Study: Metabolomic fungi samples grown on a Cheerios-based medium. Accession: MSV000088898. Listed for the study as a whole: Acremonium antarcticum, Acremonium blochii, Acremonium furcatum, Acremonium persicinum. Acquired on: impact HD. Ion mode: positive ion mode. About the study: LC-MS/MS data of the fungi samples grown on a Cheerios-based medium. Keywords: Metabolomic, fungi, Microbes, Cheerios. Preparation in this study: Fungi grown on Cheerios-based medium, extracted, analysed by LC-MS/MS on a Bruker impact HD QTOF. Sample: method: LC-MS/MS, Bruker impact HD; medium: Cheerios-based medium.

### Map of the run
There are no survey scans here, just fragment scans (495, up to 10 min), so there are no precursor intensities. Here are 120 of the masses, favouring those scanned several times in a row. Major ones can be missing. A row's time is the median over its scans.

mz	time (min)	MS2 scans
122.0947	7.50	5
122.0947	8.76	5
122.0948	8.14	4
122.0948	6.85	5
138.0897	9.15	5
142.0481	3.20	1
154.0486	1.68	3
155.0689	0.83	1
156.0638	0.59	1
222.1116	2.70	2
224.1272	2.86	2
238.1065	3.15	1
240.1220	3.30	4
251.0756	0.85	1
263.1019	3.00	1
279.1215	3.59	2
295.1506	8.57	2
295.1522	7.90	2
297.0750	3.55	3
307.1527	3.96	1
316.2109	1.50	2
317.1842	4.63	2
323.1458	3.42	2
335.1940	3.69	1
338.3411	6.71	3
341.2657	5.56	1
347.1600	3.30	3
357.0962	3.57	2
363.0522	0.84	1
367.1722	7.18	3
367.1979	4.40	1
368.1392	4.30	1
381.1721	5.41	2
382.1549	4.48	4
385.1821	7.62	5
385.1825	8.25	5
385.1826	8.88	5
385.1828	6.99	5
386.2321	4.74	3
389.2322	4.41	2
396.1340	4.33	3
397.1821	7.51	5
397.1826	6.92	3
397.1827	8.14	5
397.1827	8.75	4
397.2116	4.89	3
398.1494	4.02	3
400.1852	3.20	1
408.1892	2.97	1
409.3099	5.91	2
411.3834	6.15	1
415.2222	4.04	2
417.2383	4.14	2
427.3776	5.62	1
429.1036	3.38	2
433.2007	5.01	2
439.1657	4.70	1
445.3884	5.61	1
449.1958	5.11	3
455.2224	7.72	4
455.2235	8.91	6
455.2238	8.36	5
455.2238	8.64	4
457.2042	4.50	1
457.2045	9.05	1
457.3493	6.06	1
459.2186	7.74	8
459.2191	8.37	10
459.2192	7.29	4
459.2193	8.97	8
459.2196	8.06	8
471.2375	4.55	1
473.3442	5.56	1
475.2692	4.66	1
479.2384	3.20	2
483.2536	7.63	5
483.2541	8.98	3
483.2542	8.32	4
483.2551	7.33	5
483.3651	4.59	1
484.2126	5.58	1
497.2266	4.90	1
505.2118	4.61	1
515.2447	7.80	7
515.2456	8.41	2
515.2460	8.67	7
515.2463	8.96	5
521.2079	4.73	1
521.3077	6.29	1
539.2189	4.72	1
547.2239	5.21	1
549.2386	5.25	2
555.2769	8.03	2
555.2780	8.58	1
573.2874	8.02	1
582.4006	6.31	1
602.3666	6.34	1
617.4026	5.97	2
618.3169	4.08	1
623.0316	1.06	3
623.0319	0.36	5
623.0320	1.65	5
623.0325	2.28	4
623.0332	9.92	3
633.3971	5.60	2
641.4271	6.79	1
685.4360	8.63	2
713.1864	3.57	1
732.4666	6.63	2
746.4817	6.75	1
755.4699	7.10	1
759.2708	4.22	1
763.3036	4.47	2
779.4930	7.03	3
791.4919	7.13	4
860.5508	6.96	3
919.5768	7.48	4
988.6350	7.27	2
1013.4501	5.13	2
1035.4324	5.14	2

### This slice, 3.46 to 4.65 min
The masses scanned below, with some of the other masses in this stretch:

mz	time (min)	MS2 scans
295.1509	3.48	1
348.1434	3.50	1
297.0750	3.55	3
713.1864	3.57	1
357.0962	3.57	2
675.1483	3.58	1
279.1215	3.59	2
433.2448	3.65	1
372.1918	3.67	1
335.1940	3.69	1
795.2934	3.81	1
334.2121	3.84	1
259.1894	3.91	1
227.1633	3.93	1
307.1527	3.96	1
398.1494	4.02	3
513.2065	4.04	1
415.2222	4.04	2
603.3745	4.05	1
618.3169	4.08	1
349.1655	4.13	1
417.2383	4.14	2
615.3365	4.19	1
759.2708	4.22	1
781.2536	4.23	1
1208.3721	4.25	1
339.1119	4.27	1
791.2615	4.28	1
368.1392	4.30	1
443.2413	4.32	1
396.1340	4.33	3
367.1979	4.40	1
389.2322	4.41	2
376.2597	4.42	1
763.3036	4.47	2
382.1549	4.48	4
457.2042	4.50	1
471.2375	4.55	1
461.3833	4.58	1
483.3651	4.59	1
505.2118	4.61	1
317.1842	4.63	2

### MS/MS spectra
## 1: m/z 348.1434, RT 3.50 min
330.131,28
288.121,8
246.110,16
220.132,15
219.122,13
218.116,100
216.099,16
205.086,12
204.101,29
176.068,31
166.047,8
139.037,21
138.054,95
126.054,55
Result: Likely formula C18H21NO6 ([M+H]+, ion C18H22NO6+). Estimated probability 0.95.
Annotated peaks: 330.131 = C18H20NO5+; 288.121 = C16H18NO4+; 220.132 = C13H18NO2+; 218.116 = C13H16NO2+; 205.086 = C12H13O3+; 204.101 = C12H14NO2+; 138.054 = C7H8NO2+; 126.054 = C6H8NO2+

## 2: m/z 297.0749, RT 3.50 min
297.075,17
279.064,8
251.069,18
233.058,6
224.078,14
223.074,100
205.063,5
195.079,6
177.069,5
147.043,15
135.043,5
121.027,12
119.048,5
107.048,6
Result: [M+H]+ of C17H12O5; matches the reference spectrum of O=C1OC(=Cc2ccc(O)cc2)C(=O)C1c1ccc(O)cc1.
Annotated peaks: 297.075 = C17H13O5+ precursor; 279.064 = C17H11O4+; 251.069 = C16H11O3+; 233.058 = C16H9O2+; 223.074 = C15H11O2+; 205.063 = C15H9O+; 195.079 = C14H11O+; 177.069 = C14H9+; 147.043 = C9H7O2+ coumaroyl acylium; 135.043 = C8H7O2+; 121.027 = C7H5O2+; 119.048 = C8H7O+; 107.048 = C7H7O+

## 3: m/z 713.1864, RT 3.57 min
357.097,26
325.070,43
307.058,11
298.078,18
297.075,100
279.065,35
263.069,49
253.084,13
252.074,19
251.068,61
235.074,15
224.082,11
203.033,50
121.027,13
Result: The ion is C38H33O14+. Estimated probability 0.99.
Annotated peaks: 357.097 = C19H17O7+; 325.070 = C18H13O6+; 307.058 = C18H11O5+; 297.075 = C17H13O5+; 279.065 = C17H11O4+; 263.069 = C17H11O3+; 253.084 = C16H13O3+; 251.068 = C16H11O3+; 235.074 = C16H11O2+; 203.033 = C11H7O4+; 121.027 = C7H5O2+

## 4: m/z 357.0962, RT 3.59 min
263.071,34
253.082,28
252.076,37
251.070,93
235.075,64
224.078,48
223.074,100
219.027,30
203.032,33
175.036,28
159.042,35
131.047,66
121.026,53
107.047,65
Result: [M+H]+, C19H16O7, COC(=O)C1(Cc2ccc(O)cc2)OC(=O)C(O)=C1c1ccc(O)cc1, Butyrolactone II [level 2] Ambiguous: COC(=O)C1(Cc2ccc(O)cc2)OC(=O)C(=O)C1c1ccc(O)cc1 fits too. Class: Lipids and lipid-like molecules / Fatty Acyls.
Annotated peaks: 263.071 = C17H11O3+; 251.070 = C16H11O3+; 235.075 = C16H11O2+; 223.074 = C15H11O2+; 219.027 = C11H7O5+; 203.032 = C11H7O4+

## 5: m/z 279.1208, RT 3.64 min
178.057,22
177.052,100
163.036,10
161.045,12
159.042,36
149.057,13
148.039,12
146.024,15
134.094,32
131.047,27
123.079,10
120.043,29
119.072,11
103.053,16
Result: Tentative composition C15H19O5+. A better scan would help confirm this. Much of the strong signal is not assigned to this ion.

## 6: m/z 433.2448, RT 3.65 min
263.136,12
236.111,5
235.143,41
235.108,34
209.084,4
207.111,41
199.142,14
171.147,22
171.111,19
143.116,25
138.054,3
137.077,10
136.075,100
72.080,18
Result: Likely formula C22H32N4O5 ([M+H]+, ion C22H33N4O5+). Estimated probability 0.94. Class: Carboxylic acids and derivatives.
Annotated peaks: 263.136 = C9H19N4O5+; 235.143 = C13H19N2O2+; 235.108 = C12H15N2O3+; 207.111 = C11H15N2O2+; 199.142 = C10H19N2O2+; 171.111 = C8H15N2O2+; 136.075 = C8H10NO+; 72.080 = C4H10N+
Chance of each structure for C22H32N4O5 [M+H]+: CC1NC(=O)C(Cc2ccc(O)cc2)NC(=O)C(C(C)C)NC(=O)C(C(C)C)NC1=O (in silico): 9%; CC1NC(=O)C(C(C)C)NC(=O)C(C(C)C)NC(=O)C(Cc2ccc(O)cc2)NC1=O (in silico): 8%; not listed: 83%

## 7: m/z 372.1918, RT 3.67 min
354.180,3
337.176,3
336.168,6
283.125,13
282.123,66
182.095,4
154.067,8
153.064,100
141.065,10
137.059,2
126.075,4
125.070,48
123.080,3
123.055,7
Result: Likely formula C20H25N3O4 ([M+H]+, ion C20H26N3O4+). Estimated probability 0.97. Class: Indoles and derivatives.
Annotated peaks: 336.168 = C20H22N3O2+; 282.123 = C16H16N3O2+; 153.064 = C7H9N2O2+; 141.065 = C6H9N2O2+; 125.070 = C6H9N2O+; 123.055 = C6H7N2O+
Chance of each structure for C20H25N3O4 [M+H]+: COc1nc(C)c(=O)[nH]c1Cc1c[nH]c2c(CC(O)C(C)(C)O)cccc12 (in silico): 14%; not listed: 86%

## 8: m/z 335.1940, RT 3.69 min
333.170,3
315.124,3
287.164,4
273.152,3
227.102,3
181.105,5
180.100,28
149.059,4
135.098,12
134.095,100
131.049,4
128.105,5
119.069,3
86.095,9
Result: Likely formula C18H26N2O4 ([M+H]+, ion C18H27N2O4+). Estimated probability 0.95. Class: Carboxylic acids and derivatives.
Annotated peaks: 180.100 = C10H14NO2+; 149.059 = C9H9O2+; 134.095 = C9H12N+; 86.095 = C5H12N+
Chance of each structure for C18H26N2O4 [M+H]+: Simplicilliumtide H, CCC(C)C(NC(C)=O)C(=O)N(C)C(Cc1ccccc1)C(=O)O: 24%; CC(=O)NC(CC(C)C)C(=O)N(C)C(Cc1ccccc1)C(=O)O (in silico): 6%; not listed: 70%

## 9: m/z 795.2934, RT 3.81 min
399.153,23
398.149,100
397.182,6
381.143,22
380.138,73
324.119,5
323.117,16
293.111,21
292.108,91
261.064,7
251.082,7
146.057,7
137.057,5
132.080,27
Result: Tentative composition C48H39N6O6+. Estimated probability 0.86. Class: Pyrimidodiazepines. This ion alone may not settle the call.
Annotated peaks: 398.149 = C24H20N3O3+; 380.138 = C24H18N3O2+; 323.117 = C22H15N2O+; 292.108 = C17H14N3O2+; 251.082 = C15H11N2O2+; 132.080 = C9H10N+

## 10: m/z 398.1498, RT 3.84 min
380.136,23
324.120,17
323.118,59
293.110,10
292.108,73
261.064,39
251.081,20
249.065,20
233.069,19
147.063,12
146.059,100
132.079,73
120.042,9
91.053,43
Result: [M+H]+ of C24H19N3O3, probably benzomalvin E, CN1C(=O)c2ccccc2-n2c(nc3ccccc3c2=O)C1C(O)c1ccccc1. Estimated probability 0.72. Class: Pyrimidodiazepines.
Annotated peaks: 380.136 = C24H18N3O2+; 323.118 = C22H15N2O+; 292.108 = C17H14N3O2+ from *C1c2nc3ccccc3c(=O)n2-c2ccccc2C(=O)N1C; 261.064 = C16H9N2O2+; 251.081 = C15H11N2O2+; 249.065 = C15H9N2O2+; 233.069 = C15H9N2O+; 146.059 = C9H8NO+; 91.053 = C7H7+ benzyl/tropylium
Chance of each structure for C24H19N3O3 [M+H]+: benzomalvin E, CN1C(=O)c2ccccc2-n2c(nc3ccccc3c2=O)C1C(O)c1ccccc1: 72%; not listed: 28%

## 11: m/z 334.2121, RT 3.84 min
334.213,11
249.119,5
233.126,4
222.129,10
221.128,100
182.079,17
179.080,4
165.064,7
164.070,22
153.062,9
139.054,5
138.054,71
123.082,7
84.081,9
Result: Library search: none. Formula candidates: C18H28N3O3+, score 0.54. If right, neutral C18H27N3O3, [M+H]+. Under C18H28N3O3+: assigned product ions: 221.128 C12H17N2O2+, 182.079 C9H12NO3+, 165.064 C8H9N2O2+, 164.070 C9H10NO2+, 139.054 C11H7+, 138.054 C7H8NO2+, 84.081 C5H10N+.

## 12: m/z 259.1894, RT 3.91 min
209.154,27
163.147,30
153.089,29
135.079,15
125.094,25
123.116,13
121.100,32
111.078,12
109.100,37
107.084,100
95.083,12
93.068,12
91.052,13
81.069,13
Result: Likely formula C14H26O4 ([M+H]+, ion C14H27O4+). Estimated probability 0.91.
Annotated peaks: 209.154 = C13H21O2+; 163.147 = C12H19+; 135.079 = C9H11O+; 123.116 = C9H15+; 121.100 = C9H13+; 109.100 = C8H13+; 107.084 = C8H11+; 81.069 = C6H9+

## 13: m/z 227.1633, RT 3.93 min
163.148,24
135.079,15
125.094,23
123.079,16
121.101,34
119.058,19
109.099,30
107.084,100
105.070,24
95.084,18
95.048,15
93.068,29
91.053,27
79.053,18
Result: Likely formula C13H22O3 ([M+H]+, ion C13H23O3+). Estimated probability 0.75.
Annotated peaks: 163.148 = C12H19+; 123.079 = C8H11O+; 121.101 = C9H13+; 107.084 = C8H11+; 105.070 = C8H9+; 95.048 = C6H7O+; 91.053 = C7H7+; 79.053 = C6H7+

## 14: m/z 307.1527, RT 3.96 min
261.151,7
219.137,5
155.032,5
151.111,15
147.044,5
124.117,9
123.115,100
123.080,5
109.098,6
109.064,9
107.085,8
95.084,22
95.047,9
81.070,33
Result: Tentative composition C17H23O5+. Much of the strong signal is not assigned to this ion.

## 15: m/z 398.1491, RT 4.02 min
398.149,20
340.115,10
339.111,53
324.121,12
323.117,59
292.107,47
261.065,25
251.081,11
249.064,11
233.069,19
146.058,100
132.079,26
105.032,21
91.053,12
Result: [M+H]+ of C24H19N3O3, probably benzomalvin E, CN1C(=O)c2ccccc2-n2c(nc3ccccc3c2=O)C1C(O)c1ccccc1. Estimated probability 0.71. Class: Pyrimidodiazepines.
Annotated peaks: 398.149 = C24H20N3O3+ precursor; 339.111 = C22H15N2O2+; 323.117 = C22H15N2O+; 292.107 = C17H14N3O2+ from *C1c2nc3ccccc3c(=O)n2-c2ccccc2C(=O)N1C; 261.065 = C16H9N2O2+; 251.081 = C15H11N2O2+; 249.064 = C15H9N2O2+; 233.069 = C15H9N2O+; 146.058 = C9H8NO+; 91.053 = C7H7+ benzyl/tropylium
Chance of each structure for C24H19N3O3 [M+H]+: benzomalvin E, CN1C(=O)c2ccccc2-n2c(nc3ccccc3c2=O)C1C(O)c1ccccc1: 71%; not listed: 29%

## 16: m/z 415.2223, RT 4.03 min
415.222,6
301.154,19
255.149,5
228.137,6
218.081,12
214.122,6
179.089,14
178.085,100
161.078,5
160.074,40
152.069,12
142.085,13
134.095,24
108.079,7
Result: Likely formula C23H30N2O5 ([M+H]+, ion C23H31N2O5+). Estimated probability 0.89.
Annotated peaks: 415.222 = C23H31N2O5+ precursor; 301.154 = C17H21N2O3+; 255.149 = C16H19N2O+; 228.137 = C15H18NO+; 218.081 = C12H12NO3+; 214.122 = C14H16NO+; 178.085 = C10H12NO2+; 160.074 = C10H10NO+; 152.069 = C8H10NO2+; 134.095 = C9H12N+

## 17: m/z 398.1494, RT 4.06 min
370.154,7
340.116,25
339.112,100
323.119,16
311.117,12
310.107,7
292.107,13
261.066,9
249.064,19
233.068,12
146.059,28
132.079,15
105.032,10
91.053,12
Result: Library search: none. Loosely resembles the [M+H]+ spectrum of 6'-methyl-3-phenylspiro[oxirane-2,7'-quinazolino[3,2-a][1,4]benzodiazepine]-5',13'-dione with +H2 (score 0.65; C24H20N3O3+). Formula: undetermined. Losses from the precursor: C2H5NO2 to 323.119.

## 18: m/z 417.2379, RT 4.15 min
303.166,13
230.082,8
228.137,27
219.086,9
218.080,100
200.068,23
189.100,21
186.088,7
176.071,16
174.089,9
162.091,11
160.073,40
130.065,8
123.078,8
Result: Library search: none. Formula: undetermined. Low-mass fragments fit 130.065 C9H8N+.

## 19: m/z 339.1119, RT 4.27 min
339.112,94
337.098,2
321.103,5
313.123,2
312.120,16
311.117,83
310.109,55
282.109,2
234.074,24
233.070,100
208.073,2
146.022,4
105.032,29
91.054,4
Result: The ion is C22H15N2O2+. Estimated probability 1.00.
Annotated peaks: 339.112 = C22H15N2O2+ precursor; 321.103 = C22H13N2O+; 311.117 = C21H15N2O+; 233.070 = C15H9N2O+; 105.032 = C7H5O+

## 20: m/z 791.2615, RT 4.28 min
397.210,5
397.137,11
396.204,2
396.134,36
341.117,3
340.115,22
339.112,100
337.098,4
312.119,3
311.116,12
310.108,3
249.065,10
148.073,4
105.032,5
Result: Tentatively CN1C(=O)c2ccccc2-n2c(nc3ccccc3c2=O)C12OC2c1ccccc1 (C24H17N3O3, [2M+H]+). This ion alone may not settle the call. Estimated probability 0.68.
Annotated peaks: 396.134 = C24H18N3O3+; 339.112 = C22H15N2O2+; 337.098 = C22H13N2O2+; 311.116 = C21H15N2O+; 249.065 = C15H9N2O2+

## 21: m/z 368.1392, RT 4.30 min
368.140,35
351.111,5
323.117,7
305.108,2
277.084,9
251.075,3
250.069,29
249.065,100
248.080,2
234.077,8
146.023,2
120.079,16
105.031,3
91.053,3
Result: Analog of Benzomalvin-A (CN1C(=O)c2ccccc2-n2c(nc3ccccc3c2=O)C1Cc1ccccc1); mass difference -14.0157, -CH2. Likely C23H17N3O2, observed as [M+H]+. Probably one CH2 fewer (demethylated form or lower homolog); the site is not known. The formula is firmer than the structure.
Annotated peaks: 368.140 = C23H18N3O2+ precursor; 351.111 = C23H15N2O2+; 323.117 = C22H15N2O+; 305.108 = C22H13N2+; 249.065 = C15H9N2O2+; 248.080 = C15H10N3O+

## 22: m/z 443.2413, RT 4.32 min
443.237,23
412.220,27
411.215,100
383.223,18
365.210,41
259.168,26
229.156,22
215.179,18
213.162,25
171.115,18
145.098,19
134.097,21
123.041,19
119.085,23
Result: Tentative composition C26H35O6+. Estimated probability 0.53.
Annotated peaks: 443.237 = C26H35O6+ precursor; 411.215 = C25H31O5+; 383.223 = C24H31O4+; 365.210 = C24H29O3+; 259.168 = C17H23O2+; 215.179 = C16H23+; 213.162 = C16H21+; 119.085 = C9H11+

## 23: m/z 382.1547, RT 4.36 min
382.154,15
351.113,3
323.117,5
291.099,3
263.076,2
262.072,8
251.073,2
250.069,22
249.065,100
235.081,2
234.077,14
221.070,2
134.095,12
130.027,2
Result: Neutral formula C24H19N3O2 ([M+H]+); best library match Benzomalvin-A, SMILES CN1C(=O)c2ccccc2-n2c(nc3ccccc3c2=O)C1Cc1ccccc1. Compound class: Organoheterocyclic compounds > Pyrimidodiazepines.
Annotated peaks: 382.154 = C24H20N3O2+ precursor; 351.113 = C23H15N2O2+; 323.117 = C22H15N2O+; 249.065 = C15H9N2O2+; 221.070 = C14H9N2O+; 134.095 = C9H12N+

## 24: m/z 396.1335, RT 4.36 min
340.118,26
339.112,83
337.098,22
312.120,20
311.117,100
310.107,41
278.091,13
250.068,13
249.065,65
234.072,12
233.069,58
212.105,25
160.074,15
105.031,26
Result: Appears at about the same time as scan 20, and the two masses fit one molecule, C24H17N3O3, as [2M+H]+ there and [M+H]+ here. Without that clue: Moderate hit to 6'-methyl-3-phenylspiro[oxirane-2,7'-quinazolino[3,2-a][1,4]benzodiazepine]-5',13'-dione, CN1C(=O)c2ccccc2-n2c(nc3ccccc3c2=O)C12OC2c1ccccc1; C24H17N3O3 as [M+H]+. The formula is firmer than the structure. Belongs to Organoheterocyclic compounds / Pyrimidodiazepines.
Annotated peaks: 339.112 = C22H15N2O2+; 337.098 = C22H13N2O2+; 311.117 = C21H15N2O+; 278.091 = C16H12N3O2+; 249.065 = C15H9N2O2+; 233.069 = C15H9N2O+

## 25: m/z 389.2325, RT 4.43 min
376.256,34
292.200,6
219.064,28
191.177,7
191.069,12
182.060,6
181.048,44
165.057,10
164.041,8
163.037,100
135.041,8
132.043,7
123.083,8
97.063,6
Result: Tentative composition C23H33O5+. A better scan would help confirm this. Much of the strong signal is not assigned to this ion.

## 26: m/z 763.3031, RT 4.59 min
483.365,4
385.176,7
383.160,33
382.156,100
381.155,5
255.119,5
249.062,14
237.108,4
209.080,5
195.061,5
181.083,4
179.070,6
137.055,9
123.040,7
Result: This mass peaks at the same time as that of scan 23, and together they fit one molecule, C24H19N3O2, as [M+H]+ there and [2M+H]+ here. Tentatively Benzomalvin-A, CN1C(=O)c2ccccc2-n2c(nc3ccccc3c2=O)C1Cc1ccccc1 (C24H19N3O2, [2M+H]+). This ion alone may not settle the call. Estimated probability 0.56.
Annotated peaks: 381.155 = C20H21N4O4+; 255.119 = C9H15N6O3+; 249.062 = C10H9N4O4+; 195.061 = C6H7N6O2+; 179.070 = C10H11O3+; 137.055 = C3H9N2O4+

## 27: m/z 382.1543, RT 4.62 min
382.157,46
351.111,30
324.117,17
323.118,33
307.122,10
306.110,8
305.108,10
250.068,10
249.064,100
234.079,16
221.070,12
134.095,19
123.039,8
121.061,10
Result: [M+H]+ of C24H19N3O2, probably Benzomalvin-A, CN1C(=O)c2ccccc2-n2c(nc3ccccc3c2=O)C1Cc1ccccc1. Estimated probability 0.82. Class: Pyrimidodiazepines.
Annotated peaks: 382.157 = C24H20N3O2+ precursor; 351.111 = C23H15N2O2+; 323.118 = C22H15N2O+; 307.122 = C22H15N2+; 305.108 = C22H13N2+; 249.064 = C15H9N2O2+; 221.070 = C14H9N2O+
Chance of each structure for C24H19N3O2 [M+H]+: Benzomalvin-A, CN1C(=O)c2ccccc2-n2c(nc3ccccc3c2=O)C1Cc1ccccc1: 82%; not listed: 18%

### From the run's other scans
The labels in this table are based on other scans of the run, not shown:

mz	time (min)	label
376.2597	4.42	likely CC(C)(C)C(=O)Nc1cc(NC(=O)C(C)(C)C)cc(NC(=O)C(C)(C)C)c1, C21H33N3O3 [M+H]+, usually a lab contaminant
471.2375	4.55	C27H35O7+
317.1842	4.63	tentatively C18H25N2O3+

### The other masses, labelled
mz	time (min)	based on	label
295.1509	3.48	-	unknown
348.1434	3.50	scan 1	probably C18H21NO6 [M+H]+
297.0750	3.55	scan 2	putatively O=C1OC(=Cc2ccc(O)cc2)C(=O)C1c1ccc(O)cc1, C17H12O5 [M+H]+
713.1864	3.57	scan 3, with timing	probably [2M+H]+ of the molecule that gives 357.0962 (putatively Butyrolactone II or an isomer)
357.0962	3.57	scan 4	putatively Butyrolactone II or an isomer, C19H16O7 [M+H]+
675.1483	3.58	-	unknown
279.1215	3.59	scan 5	tentatively C15H19O5+ (the spectrum may be mixed)
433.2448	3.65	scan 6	probably C22H32N4O5 [M+H]+
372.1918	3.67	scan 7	probably C20H25N3O4 [M+H]+
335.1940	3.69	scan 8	probably C18H26N2O4 [M+H]+
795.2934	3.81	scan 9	tentatively C48H39N6O6+
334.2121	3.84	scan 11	unknown
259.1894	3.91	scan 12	probably C14H26O4 [M+H]+
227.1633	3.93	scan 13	probably C13H22O3 [M+H]+
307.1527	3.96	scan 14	tentatively C17H23O5+ (the spectrum may be mixed)
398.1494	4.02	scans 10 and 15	likely benzomalvin E, C24H19N3O3 [M+H]+
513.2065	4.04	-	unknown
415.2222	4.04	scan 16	probably C23H30N2O5 [M+H]+
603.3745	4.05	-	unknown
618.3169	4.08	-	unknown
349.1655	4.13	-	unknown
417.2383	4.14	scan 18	unknown
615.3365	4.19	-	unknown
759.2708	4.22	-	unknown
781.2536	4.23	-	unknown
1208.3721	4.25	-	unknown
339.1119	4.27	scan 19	C22H15N2O2+
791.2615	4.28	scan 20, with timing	tentatively CN1C(=O)c2ccccc2-n2c(nc3ccccc3c2=O)C12OC2c1ccccc1, C24H17N3O3 [2M+H]+, though it may just be [2M+H]+ of the molecule that gives 396.1340 (C24H17N3O3)
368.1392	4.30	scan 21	probably C23H17N3O2 [M+H]+
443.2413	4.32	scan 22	tentatively C26H35O6+
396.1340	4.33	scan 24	tentatively 6'-methyl-3-phenylspiro[oxirane-2,7'-quinazolino[3,2-a][1,4]benzodiazepine]-5',13'-dione or an isomer, C24H17N3O3 [M+H]+
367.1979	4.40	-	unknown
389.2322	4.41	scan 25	tentatively C23H33O5+ (the spectrum may be mixed)
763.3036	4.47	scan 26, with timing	probably [2M+H]+ of the molecule that gives 382.1549 (putatively Benzomalvin-A)
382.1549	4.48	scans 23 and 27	putatively Benzomalvin-A, C24H19N3O2 [M+H]+
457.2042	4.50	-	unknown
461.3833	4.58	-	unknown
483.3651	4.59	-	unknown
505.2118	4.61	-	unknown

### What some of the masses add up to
- At 3.57 min, 2 masses probably come from one molecule, putatively Butyrolactone II or an isomer (C19H16O7): 357.0962 [M+H]+ and 713.1864 [2M+H]+.
- At 4.48 min, 2 masses probably come from one molecule, putatively Benzomalvin-A (C24H19N3O2): 382.1549 [M+H]+ and 763.3036 [2M+H]+.